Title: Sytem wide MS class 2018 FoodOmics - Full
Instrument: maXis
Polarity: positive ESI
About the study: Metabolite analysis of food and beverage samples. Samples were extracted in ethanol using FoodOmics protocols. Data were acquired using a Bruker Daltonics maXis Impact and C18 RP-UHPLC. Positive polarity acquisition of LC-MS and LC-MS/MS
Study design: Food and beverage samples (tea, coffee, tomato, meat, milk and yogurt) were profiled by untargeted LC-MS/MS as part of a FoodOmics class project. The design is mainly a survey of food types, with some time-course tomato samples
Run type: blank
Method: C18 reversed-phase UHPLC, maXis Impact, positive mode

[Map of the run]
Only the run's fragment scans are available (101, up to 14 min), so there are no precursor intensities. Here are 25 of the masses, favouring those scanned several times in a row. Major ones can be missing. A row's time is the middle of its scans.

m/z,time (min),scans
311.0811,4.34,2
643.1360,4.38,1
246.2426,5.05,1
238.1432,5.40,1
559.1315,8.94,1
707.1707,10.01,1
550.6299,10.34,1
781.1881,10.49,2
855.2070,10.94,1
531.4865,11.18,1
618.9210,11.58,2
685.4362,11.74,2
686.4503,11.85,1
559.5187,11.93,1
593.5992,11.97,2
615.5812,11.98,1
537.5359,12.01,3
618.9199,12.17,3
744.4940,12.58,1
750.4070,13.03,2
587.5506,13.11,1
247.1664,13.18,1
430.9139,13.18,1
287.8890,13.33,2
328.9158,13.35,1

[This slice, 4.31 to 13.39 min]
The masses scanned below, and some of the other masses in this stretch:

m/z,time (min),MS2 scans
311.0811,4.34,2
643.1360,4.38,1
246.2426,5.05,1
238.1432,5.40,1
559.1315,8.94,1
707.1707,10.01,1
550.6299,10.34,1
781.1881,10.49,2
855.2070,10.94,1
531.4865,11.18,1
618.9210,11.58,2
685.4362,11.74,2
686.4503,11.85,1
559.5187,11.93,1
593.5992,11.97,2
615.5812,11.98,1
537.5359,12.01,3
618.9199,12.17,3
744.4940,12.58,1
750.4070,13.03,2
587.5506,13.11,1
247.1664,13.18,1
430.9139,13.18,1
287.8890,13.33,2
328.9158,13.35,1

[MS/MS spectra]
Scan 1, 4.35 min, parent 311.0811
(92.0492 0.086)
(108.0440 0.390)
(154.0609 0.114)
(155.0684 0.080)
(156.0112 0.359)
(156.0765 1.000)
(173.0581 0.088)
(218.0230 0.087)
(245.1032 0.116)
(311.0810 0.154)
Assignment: [M+H]+ of C12H14N4O4S, probably Sulfadimethoxine, COc1cc(NS(=O)(=O)c2ccc(N)cc2)nc(OC)n1.
Structure candidates for C12H14N4O4S [M+H]+, most likely first:
  0.79 Sulfadimethoxine, COc1cc(NS(=O)(=O)c2ccc(N)cc2)nc(OC)n1
  0.09 sulphamoprine, COc1cc(OC)nc(NS(=O)(=O)c2ccc(N)cc2)n1
  0.05 Sulfadoxine, COc1ncnc(NS(=O)(=O)c2ccc(N)cc2)c1OC
  0.07 other
Fragment ions:
  92.0492 C6H6N+
  108.0440 C6H6NO+
  154.0609 C6H8N3O2+
  156.0112 C6H6NO2S+
  156.0765 C6H10N3O2+
  218.0230 C6H8N3O4S+ (loss of C6H7N)
  245.1032 C12H13N4O2+ (loss of H2O2S)
  311.0810 C12H15N4O4S+ precursor

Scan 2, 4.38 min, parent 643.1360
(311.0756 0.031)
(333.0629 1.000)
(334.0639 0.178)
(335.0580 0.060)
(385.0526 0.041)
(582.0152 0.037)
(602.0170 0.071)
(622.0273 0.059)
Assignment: Appears at about the same time as scan 1, and together they fit one molecule, C12H14N4O4S, as [M+H]+ there and [2M+Na]+ here. So this ion is probably C24H28N8NaO8S2+.

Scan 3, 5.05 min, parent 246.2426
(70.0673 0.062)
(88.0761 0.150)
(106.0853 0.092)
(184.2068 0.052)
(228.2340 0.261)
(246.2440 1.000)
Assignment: Composition C14H32NO2+; not identified further.

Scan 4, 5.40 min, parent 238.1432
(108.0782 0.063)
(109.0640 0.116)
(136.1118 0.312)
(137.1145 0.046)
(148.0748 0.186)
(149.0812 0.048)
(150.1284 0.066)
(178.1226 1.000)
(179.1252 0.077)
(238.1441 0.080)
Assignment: Likely formula C13H19NO3 ([M+H]+, ion C13H20NO3+).
Fragment ions:
  109.0640 C7H9O+
  136.1118 C9H14N+
  148.0748 C9H10NO+ (loss of C4H10O2)
  150.1284 C10H16N+ (loss of C3H4O3)
  178.1226 C11H16NO+ (loss of C2H4O2)
  238.1441 C13H20NO3+ precursor

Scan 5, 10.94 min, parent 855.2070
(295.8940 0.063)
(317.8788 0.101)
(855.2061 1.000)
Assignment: Reads as siloxane background ion. This scan alone may not settle the call.

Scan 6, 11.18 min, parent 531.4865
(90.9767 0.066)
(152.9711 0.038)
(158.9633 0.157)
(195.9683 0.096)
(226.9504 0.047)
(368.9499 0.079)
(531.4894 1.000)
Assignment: Composition C32H64N2NaO2+; not identified further. This ion alone may not settle the call.

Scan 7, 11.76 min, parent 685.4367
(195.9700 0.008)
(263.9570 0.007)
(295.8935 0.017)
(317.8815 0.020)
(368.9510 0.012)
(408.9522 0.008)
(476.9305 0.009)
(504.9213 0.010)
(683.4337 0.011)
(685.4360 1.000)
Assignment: Composition C42H63NaO4P+; not identified further. This ion alone may not settle the call.

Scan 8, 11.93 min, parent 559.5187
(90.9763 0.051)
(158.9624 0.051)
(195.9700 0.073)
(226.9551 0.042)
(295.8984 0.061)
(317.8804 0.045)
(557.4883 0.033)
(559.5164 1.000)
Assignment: Composition C34H68N2NaO2+; not identified further. This ion alone may not settle the call.

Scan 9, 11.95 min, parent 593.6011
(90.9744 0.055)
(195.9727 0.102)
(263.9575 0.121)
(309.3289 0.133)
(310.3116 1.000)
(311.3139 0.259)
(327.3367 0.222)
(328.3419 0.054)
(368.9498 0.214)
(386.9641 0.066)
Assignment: [M+H]+ of C38H76N2O2; probably CCCCCCCCCCCCCCCCCC(=O)NCCNC(=O)CCCCCCCCCCCCCCCCC or a near isomer.
Fragment ions:
  310.3116 C20H40NO+
  327.3367 C20H43N2O+

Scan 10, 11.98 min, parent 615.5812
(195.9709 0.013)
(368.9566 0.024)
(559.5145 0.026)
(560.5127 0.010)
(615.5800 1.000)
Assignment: Elutes with scan 9, and the two masses fit one molecule, C38H76N2O2, as [M+H]+ there and [M+Na]+ here. The ion is then C38H76N2NaO2+.

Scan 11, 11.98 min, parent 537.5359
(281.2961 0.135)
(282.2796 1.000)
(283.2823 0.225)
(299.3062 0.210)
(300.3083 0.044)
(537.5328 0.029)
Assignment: Tentatively N-[2-(hexadecanoylamino)ethyl]hexadecanamide, CCCCCCCCCCCCCCCC(=O)NCCNC(=O)CCCCCCCCCCCCCCC or a related isomer (C34H68N2O2, [M+H]+).
Fragment ions:
  281.2961 C18H37N2+
  282.2796 C18H36NO+
  299.3062 C18H39N2O+
  537.5328 C34H69N2O2+ precursor

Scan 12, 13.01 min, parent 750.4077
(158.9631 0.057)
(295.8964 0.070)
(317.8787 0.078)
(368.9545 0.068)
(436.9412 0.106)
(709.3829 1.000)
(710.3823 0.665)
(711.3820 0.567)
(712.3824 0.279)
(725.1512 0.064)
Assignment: Ranked ion formulas (unconfirmed): C34H67NNaO11P2+ 0.08.

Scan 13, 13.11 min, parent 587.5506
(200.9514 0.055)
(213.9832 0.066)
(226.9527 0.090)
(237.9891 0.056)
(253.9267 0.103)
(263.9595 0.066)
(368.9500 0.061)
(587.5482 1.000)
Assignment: Reads as inorganic or metal-containing ion.

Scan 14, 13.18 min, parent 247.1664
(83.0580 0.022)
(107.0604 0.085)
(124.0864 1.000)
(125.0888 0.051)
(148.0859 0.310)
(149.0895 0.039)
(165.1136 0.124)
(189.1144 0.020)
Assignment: Best ion formula, uncertain: C12H19N6+.
Fragment ions:
  107.0604 C6H7N2+
  124.0864 C6H10N3+
  148.0859 C8H10N3+ (loss of C4H9N3)
  165.1136 C8H13N4+ (loss of C4H6N2)

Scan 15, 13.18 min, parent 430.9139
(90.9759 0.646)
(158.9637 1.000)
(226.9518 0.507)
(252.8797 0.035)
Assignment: Reads as salt cluster ion.

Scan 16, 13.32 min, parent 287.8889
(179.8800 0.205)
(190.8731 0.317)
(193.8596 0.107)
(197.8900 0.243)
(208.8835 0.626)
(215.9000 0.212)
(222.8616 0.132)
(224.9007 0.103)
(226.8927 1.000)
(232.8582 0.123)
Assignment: Reads as inorganic or metal-containing ion.

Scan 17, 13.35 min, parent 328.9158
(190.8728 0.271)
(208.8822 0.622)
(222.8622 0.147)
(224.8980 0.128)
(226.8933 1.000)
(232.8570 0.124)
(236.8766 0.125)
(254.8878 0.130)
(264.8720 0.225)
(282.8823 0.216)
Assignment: Reads as inorganic or metal-containing ion.

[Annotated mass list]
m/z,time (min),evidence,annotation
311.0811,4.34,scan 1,"likely Sulfadimethoxine, C12H14N4O4S [M+H]+, often an added standard"
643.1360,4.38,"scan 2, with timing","probably [2M+Na]+ of the molecule that gives 311.0811 (likely Sulfadimethoxine), often an added standard"
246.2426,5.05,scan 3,probably C14H32NO2+
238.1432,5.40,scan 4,probably C13H19NO3 [M+H]+
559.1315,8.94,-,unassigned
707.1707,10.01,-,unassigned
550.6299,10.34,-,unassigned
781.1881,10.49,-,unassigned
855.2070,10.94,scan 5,probably a siloxane background ion
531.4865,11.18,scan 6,probably C32H64N2NaO2+
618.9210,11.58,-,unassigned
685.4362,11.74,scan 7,probably C42H63NaO4P+
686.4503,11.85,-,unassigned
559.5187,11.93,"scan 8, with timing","probably [M+Na]+ of the molecule that gives 537.5359 (tentatively N-[2-(hexadecanoylamino)ethyl]hexadecanamide or an isomer), usually a lab contaminant"
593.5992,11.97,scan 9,"likely CCCCCCCCCCCCCCCCCC(=O)NCCNC(=O)CCCCCCCCCCCCCCCCC or an isomer, C38H76N2O2 [M+H]+, usually a lab contaminant"
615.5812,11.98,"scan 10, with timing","probably [M+Na]+ of the molecule that gives 593.5992 (C38H76N2O2), usually a lab contaminant"
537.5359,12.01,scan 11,"tentatively N-[2-(hexadecanoylamino)ethyl]hexadecanamide or an isomer, C34H68N2O2 [M+H]+, usually a lab contaminant"
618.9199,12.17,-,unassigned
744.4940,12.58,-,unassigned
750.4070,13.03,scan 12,unassigned
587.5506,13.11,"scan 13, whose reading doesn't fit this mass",unassigned
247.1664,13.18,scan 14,tentatively C12H19N6+
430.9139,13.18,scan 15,probably a salt cluster ion
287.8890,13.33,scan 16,probably an inorganic or metal-containing ion
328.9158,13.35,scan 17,probably an inorganic or metal-containing ion

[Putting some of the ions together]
- At 4.34 min, 2 masses probably come from one molecule, likely Sulfadimethoxine (C12H14N4O4S), often an added standard: 311.0811 [M+H]+ and 643.1360 [2M+Na]+.
- At 11.97 min, 2 masses probably come from one molecule, likely CCCCCCCCCCCCCCCCCC(=O)NCCNC(=O)CCCCCCCCCCCCCCCCC or an isomer (C38H76N2O2), usually a lab contaminant: 593.5992 [M+H]+ and 615.5812 [M+Na]+.
- At 12.01 min, 2 masses probably come from one molecule, tentatively N-[2-(hexadecanoylamino)ethyl]hexadecanamide or an isomer (C34H68N2O2), usually a lab contaminant: 537.5359 [M+H]+ and 559.5187 [M+Na]+.